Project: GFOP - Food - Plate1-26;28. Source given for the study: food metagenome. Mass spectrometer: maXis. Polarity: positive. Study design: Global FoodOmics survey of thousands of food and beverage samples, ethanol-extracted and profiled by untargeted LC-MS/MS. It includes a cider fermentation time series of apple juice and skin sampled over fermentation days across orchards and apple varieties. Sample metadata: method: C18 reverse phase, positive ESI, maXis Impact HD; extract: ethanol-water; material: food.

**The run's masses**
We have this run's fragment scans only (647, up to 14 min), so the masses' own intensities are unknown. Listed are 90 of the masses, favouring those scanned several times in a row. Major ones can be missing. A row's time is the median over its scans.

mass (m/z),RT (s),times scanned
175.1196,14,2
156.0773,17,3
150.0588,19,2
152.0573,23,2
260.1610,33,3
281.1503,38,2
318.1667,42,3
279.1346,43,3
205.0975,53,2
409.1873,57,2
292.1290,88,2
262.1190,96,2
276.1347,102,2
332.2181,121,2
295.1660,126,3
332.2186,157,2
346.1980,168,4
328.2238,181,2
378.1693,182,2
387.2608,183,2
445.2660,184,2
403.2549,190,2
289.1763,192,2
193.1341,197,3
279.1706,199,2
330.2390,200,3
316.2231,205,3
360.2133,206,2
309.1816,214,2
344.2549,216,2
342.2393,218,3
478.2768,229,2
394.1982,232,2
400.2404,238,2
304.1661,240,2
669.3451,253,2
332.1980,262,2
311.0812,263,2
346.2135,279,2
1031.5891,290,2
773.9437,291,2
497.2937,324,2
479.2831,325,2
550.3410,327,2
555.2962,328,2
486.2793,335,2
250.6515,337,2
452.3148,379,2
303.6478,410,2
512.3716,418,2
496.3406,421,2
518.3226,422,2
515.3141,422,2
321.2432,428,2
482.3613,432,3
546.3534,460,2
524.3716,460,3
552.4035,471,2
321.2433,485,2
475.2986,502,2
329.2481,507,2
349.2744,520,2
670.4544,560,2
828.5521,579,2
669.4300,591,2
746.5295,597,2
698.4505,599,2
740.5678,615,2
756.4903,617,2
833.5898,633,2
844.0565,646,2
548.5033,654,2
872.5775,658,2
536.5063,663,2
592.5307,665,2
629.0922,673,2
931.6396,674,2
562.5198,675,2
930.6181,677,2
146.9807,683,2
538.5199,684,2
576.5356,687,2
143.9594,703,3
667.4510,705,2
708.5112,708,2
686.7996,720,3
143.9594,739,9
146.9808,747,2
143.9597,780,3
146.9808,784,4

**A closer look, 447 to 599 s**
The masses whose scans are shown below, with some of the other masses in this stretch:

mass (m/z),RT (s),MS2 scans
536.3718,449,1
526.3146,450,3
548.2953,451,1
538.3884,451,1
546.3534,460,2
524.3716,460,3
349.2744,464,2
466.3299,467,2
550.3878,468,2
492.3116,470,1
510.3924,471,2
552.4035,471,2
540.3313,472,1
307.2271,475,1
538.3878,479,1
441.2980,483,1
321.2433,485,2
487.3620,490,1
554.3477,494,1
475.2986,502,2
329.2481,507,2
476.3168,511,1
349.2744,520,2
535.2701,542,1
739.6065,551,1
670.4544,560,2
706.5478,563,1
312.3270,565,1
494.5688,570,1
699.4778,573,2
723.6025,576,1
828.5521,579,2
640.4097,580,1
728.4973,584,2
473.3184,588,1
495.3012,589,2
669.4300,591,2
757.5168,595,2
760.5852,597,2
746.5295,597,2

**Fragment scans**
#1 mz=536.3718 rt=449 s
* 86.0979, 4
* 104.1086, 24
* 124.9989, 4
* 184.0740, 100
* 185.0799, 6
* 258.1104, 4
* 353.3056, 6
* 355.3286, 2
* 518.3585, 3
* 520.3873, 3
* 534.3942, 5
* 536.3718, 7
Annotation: Fragments are those of a lysophosphatidylcholine. Mass fits LPC 19:1, C27H54NO7P, as [M+H]+.
Assigned peaks: 184.0740 = C5H15NO4P+; 353.3056 = C22H41O3+; 536.3718 = C27H55NO7P+ precursor

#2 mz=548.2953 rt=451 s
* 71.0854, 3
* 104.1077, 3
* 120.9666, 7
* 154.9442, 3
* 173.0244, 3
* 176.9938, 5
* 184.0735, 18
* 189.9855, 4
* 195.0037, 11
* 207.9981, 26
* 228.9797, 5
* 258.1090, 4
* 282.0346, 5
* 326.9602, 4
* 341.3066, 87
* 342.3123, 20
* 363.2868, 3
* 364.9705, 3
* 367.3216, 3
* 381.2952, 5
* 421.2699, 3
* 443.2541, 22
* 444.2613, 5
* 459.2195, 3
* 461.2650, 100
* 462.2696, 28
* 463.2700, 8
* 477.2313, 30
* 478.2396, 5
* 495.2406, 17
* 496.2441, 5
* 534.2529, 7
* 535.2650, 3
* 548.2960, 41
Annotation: A weak lead: LPS 18:0, C24H48NO9P, [M+Na]+.
Assigned peaks: 176.9938 = C3H7NaO5P+; 195.0037 = C3H9NaO6P+; 207.9981 = C3H8NNaO6P+; 341.3066 = C21H41O3+; 443.2541 = C21H41NaO6P+; 461.2650 = C21H43NaO7P+; 548.2960 = C24H48NNaO9P+ precursor

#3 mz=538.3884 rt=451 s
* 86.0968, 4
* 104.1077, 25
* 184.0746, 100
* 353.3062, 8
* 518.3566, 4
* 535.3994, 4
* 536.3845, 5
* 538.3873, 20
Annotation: Level 3: LPC 19:0 | C27H56NO7P | [M+H]+.
Assigned peaks: 86.0968 = C5H12N+; 104.1077 = C5H14NO+; 184.0746 = C5H15NO4P+; 353.3062 = C22H41O3+

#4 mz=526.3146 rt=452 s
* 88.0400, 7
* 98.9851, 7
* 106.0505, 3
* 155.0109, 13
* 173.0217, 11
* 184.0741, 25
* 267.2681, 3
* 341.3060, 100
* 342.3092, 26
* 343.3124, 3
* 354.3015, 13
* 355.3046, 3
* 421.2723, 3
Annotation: Elutes with scan 2, and together they fit one molecule, C24H48NO9P, as [M+Na]+ there and [M+H]+ here. A weak lead: LPS 18:0, C24H48NO9P, [M+H]+.
Assigned peaks: 88.0400 = C3H6NO2+; 98.9851 = H4O4P+; 155.0109 = C3H8O5P+; 173.0217 = C3H10O6P+; 184.0741 = C5H15NO4P+; 341.3060 = C21H41O3+; 354.3015 = C21H40NO3+

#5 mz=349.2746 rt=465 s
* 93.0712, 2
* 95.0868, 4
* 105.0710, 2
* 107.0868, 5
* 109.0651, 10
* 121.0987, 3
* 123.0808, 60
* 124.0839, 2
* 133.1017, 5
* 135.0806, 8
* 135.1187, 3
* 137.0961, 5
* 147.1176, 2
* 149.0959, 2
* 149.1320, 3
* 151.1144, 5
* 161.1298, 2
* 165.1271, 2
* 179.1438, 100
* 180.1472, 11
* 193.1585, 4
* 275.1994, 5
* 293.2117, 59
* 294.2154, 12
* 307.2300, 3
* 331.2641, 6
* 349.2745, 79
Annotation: Composition C22H37O3+; not identified further.
Assigned peaks: 107.0868 = C8H11+; 109.0651 = C7H9O+; 123.0808 = C8H11O+; 133.1017 = C10H13+; 135.0806 = C9H11O+; 137.0961 = C9H13O+; 179.1438 = C12H19O+; 193.1585 = C13H21O+; 293.2117 = C18H29O3+; 331.2641 = C22H35O2+; 349.2745 = C22H37O3+ precursor

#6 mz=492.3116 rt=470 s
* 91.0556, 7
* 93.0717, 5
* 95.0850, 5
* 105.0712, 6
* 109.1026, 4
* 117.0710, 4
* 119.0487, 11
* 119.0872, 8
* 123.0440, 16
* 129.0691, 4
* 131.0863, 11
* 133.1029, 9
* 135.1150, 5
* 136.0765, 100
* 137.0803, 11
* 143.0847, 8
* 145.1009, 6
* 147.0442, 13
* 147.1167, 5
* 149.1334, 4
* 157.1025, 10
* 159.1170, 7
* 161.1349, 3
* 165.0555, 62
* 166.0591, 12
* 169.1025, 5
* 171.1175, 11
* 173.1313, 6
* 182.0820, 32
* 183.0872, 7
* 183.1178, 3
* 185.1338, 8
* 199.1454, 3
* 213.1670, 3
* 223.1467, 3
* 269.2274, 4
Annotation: C31H41NO4, seen as [M+H]+: FA 22:6 amide of tyrosine. Double-bond position and branching are not determined.
Assigned peaks: 95.0850 = C7H11+; 117.0710 = C9H9+; 119.0487 = C8H7O+; 123.0440 = C7H7O2+; 131.0863 = C10H11+; 136.0765 = C8H10NO+; 145.1009 = C11H13+; 147.0442 = C9H7O2+; 147.1167 = C11H15+; 157.1025 = C12H13+; 159.1170 = C12H15+; 165.0555 = C9H9O3+; 169.1025 = C13H13+; 171.1175 = C13H15+; 182.0820 = C9H12NO3+; 183.1178 = C14H15+; 185.1338 = C14H17+

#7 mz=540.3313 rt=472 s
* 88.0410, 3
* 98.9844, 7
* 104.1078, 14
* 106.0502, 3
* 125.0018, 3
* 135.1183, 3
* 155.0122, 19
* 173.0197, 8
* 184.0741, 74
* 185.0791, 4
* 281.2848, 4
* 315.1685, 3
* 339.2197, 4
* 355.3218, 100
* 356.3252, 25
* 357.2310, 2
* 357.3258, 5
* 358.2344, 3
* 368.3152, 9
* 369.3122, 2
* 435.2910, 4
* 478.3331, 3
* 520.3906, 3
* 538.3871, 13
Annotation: A weak lead: LPS 19:0, C25H50NO9P, [M+H]+.
Assigned peaks: 98.9844 = H4O4P+; 104.1078 = C5H14NO+; 184.0741 = C5H15NO4P+; 355.3218 = C22H43O3+

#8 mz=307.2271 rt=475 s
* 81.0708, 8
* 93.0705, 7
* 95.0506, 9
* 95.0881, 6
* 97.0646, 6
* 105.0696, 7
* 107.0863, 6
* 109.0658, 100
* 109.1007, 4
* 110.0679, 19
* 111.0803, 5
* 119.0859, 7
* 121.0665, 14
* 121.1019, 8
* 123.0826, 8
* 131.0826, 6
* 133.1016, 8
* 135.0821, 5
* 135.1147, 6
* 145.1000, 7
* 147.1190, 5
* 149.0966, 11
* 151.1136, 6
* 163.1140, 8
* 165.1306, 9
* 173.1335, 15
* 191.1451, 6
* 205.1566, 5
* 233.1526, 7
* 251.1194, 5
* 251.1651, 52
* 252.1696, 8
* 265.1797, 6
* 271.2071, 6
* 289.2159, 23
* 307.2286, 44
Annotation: Composition C19H31O3+; not identified further.
Assigned peaks: 81.0708 = C6H9+; 93.0705 = C7H9+; 97.0646 = C6H9O+; 105.0696 = C8H9+; 107.0863 = C8H11+; 109.0658 = C7H9O+; 109.1007 = C8H13+; 111.0803 = C7H11O+; 119.0859 = C9H11+; 121.1019 = C9H13+; 133.1016 = C10H13+; 149.0966 = C10H13O+; 173.1335 = C13H17+; 251.1651 = C15H23O3+; 265.1797 = C16H25O3+; 271.2071 = C19H27O+; 289.2159 = C19H29O2+; 307.2286 = C19H31O3+ precursor

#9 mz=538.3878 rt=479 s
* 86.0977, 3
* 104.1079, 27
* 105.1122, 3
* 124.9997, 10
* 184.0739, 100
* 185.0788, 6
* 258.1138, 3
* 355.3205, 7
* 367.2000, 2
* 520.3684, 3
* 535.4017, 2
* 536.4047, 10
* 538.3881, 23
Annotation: LPC 19:0, C27H56NO7P, [M+H]+; lysophosphatidylcholine by its class-specific fragments. The spectrum gives chain length, not branching or attachment site.
Assigned peaks: 104.1079 = C5H14NO+; 124.9997 = C2H6O4P+; 184.0739 = C5H15NO4P+; 355.3205 = C22H43O3+; 538.3881 = C27H57NO7P+ precursor

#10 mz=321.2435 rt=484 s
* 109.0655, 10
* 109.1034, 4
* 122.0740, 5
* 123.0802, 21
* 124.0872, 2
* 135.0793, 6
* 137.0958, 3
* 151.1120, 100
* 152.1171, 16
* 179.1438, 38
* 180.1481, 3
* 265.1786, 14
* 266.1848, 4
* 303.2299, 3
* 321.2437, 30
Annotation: Likely formula C20H32O3 ([M+H]+, ion C20H33O3+).
Assigned peaks: 109.0655 = C7H9O+; 123.0802 = C8H11O+; 151.1120 = C10H15O+; 179.1438 = C12H19O+; 321.2437 = C20H33O3+ precursor
Structure candidates for C20H32O3 [M+H]+, most likely first: 11-(3,4-dimethyl-5-propylfuran-2-yl)undec-10-enoic acid, CCCc1oc(C=CCCCCCCCCC(=O)O)c(C)c1C, p=35%; none of these, p=65%

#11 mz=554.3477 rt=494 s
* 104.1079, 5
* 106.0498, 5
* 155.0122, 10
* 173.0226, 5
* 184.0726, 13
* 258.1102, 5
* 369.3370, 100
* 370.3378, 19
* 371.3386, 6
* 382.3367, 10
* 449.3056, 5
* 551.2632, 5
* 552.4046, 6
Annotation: Composition C26H53NO9P+; not identified further.
Assigned peaks: 104.1079 = C5H14NO+; 106.0498 = C3H8NO3+; 258.1102 = C8H21NO6P+; 369.3370 = C23H45O3+; 449.3056 = C23H46O6P+

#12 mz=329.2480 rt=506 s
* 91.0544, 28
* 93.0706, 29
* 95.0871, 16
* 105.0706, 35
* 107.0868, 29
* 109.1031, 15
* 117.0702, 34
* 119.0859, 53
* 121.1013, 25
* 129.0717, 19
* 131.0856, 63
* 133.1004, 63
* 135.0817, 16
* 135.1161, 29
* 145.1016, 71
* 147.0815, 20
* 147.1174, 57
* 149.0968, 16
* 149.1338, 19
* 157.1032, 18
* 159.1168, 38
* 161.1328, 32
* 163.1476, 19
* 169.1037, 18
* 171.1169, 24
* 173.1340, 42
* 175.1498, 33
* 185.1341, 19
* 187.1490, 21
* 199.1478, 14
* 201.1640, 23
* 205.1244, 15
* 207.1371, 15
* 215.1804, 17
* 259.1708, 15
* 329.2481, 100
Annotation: Composition C22H33O2+; not identified further.
Assigned peaks: 91.0544 = C7H7+; 93.0706 = C7H9+; 105.0706 = C8H9+; 107.0868 = C8H11+; 117.0702 = C9H9+; 119.0859 = C9H11+; 121.1013 = C9H13+; 131.0856 = C10H11+; 135.0817 = C9H11O+; 145.1016 = C11H13+; 147.0815 = C10H11O+; 147.1174 = C11H15+; 149.0968 = C10H13O+; 149.1338 = C11H17+; 159.1168 = C12H15+; 161.1328 = C12H17+; 171.1169 = C13H15+; 173.1340 = C13H17+; 187.1490 = C14H19+; 199.1478 = C15H19+; 201.1640 = C15H21+; 215.1804 = C16H23+; 259.1708 = C17H23O2+; 329.2481 = C22H33O2+ precursor

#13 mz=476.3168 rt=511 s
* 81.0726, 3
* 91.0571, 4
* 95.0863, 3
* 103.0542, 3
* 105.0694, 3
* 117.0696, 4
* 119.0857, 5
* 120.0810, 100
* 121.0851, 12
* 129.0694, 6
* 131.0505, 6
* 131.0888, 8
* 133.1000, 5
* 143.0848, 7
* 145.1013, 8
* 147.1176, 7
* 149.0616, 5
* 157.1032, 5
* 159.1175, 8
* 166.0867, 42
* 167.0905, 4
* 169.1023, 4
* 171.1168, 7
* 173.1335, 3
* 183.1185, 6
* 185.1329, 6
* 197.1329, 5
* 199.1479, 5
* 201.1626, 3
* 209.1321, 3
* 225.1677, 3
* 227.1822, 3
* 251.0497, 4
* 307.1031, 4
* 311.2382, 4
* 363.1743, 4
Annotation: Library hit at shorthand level: FA 22:6 amide of phenylalanine | C31H41NO3 | [M+H]+. Double-bond position and branching are not determined.
Assigned peaks: 95.0863 = C7H11+; 103.0542 = C8H7+; 105.0694 = C8H9+; 117.0696 = C9H9+; 119.0857 = C9H11+; 120.0810 = C8H10N+; 129.0694 = C10H9+; 131.0505 = C9H7O+; 145.1013 = C11H13+; 147.1176 = C11H15+; 159.1175 = C12H15+; 166.0867 = C9H12NO2+; 169.1023 = C13H13+; 171.1168 = C13H15+; 173.1335 = C13H17+; 185.1329 = C14H17+; 197.1329 = C15H17+; 199.1479 = C15H19+; 311.2382 = C22H31O+

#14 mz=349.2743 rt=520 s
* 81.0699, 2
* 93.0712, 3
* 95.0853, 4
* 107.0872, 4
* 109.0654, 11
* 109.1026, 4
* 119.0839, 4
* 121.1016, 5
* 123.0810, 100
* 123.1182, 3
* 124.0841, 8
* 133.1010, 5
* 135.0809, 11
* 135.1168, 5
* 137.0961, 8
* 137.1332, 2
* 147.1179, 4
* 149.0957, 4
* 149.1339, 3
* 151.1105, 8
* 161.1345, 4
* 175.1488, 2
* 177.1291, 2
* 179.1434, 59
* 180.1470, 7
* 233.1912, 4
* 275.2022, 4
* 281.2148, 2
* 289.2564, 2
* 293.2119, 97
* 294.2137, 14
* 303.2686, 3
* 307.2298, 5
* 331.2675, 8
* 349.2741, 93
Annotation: Composition C22H37O3+; not identified further.
Assigned peaks: 109.0654 = C7H9O+; 121.1016 = C9H13+; 123.0810 = C8H11O+; 133.1010 = C10H13+; 135.0809 = C9H11O+; 135.1168 = C10H15+; 137.0961 = C9H13O+; 147.1179 = C11H15+; 179.1434 = C12H19O+; 275.2022 = C18H27O2+; 293.2119 = C18H29O3+; 349.2741 = C22H37O3+ precursor

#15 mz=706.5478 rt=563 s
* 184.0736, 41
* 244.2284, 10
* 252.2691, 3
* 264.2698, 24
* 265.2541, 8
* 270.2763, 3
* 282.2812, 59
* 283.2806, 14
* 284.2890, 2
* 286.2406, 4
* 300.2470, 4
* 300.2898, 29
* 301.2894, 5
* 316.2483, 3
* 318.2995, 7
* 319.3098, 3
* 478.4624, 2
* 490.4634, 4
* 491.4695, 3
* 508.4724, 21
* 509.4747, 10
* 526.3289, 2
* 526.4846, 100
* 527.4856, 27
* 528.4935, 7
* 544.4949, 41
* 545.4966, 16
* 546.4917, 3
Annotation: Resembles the [M+H]+ spectrum of HexCer 38:0;O4 (m/z 790.6403); the precursor differs by -C6H12. That gives C38H75NO10 ([M+H]+). Most simply C6H12 fewer (shorter chain), position undetermined. The link is tentative.
Assigned peaks: 244.2284 = C14H30NO2+; 252.2691 = C17H34N+; 264.2698 = C18H34N+; 265.2541 = C18H33O+; 282.2812 = C18H36NO+; 300.2898 = C18H38NO2+; 316.2483 = C17H34NO4+; 508.4724 = C32H62NO3+; 526.4846 = C32H64NO4+; 544.4949 = C32H66NO5+

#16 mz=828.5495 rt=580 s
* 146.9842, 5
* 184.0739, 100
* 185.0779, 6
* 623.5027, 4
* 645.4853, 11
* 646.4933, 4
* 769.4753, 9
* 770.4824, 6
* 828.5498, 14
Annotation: Best ion formula, uncertain: C46H80NNaO8P+.
Assigned peaks: 146.9842 = C4H4O4P+; 646.4933 = C37H70NNaO4P+; 828.5498 = C46H80NNaO8P+ precursor

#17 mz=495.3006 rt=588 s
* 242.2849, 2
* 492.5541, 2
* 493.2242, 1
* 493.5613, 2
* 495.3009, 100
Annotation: Composition C29H45NaO3P+; not identified further. This ion alone may not settle the call.

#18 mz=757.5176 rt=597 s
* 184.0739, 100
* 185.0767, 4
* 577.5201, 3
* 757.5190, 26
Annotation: Best ion formula, uncertain: C41H75NO9P+. The selected precursor is its M+1 isotope peak.

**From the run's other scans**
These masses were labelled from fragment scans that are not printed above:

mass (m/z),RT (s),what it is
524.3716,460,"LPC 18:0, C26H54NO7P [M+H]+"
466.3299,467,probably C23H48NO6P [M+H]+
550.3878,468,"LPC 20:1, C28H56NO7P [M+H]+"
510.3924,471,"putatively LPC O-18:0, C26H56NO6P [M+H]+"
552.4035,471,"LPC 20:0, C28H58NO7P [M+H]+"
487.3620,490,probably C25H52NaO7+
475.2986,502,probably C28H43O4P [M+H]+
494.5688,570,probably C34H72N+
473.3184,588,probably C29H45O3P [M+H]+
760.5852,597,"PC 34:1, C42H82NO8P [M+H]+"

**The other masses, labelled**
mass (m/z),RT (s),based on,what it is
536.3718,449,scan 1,"LPC 19:1, C27H54NO7P [M+H]+"
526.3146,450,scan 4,"tentatively LPS 18:0, C24H48NO9P [M+H]+"
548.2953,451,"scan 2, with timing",probably [M+Na]+ of the molecule that gives 526.3146 (tentatively LPS 18:0)
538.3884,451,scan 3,"LPC 19:0, C27H56NO7P [M+H]+"
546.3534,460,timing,probably [M+Na]+ of the molecule that gives 524.3716 (LPC 18:0)
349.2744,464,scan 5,C22H37O3+
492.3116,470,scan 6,"putatively FA 22:6 amide of tyrosine, C31H41NO4 [M+H]+"
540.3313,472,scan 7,"tentatively LPS 19:0, C25H50NO9P [M+H]+"
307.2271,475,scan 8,C19H31O3+
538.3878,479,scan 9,"LPC 19:0, C27H56NO7P [M+H]+"
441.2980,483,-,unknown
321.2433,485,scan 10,probably C20H32O3 [M+H]+
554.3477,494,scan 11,C26H53NO9P+
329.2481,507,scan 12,C22H33O2+
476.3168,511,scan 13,"putatively FA 22:6 amide of phenylalanine, C31H41NO3 [M+H]+"
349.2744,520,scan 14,C22H37O3+
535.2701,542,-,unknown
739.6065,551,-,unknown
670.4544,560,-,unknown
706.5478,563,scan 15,probably C38H75NO10 [M+H]+
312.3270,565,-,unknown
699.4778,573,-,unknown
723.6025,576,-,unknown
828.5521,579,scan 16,tentatively C46H80NNaO8P+
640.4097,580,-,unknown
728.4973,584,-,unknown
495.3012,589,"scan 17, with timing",probably [M+Na]+ of the molecule that gives 473.3184 (C29H45O3P)
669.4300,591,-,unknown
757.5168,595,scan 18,perhaps an isotope peak of C41H75NO9P+
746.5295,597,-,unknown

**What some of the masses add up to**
- At 450 s, 2 masses probably come from one molecule, tentatively LPS 18:0 (C24H48NO9P): 526.3146 [M+H]+ and 548.2953 [M+Na]+.
- At 460 s, 2 masses probably come from one molecule, LPC 18:0 (C26H54NO7P): 524.3716 [M+H]+ and 546.3534 [M+Na]+.
- At 588 s, 2 masses probably come from one molecule, C29H45O3P: 473.3184 [M+H]+ and 495.3012 [M+Na]+.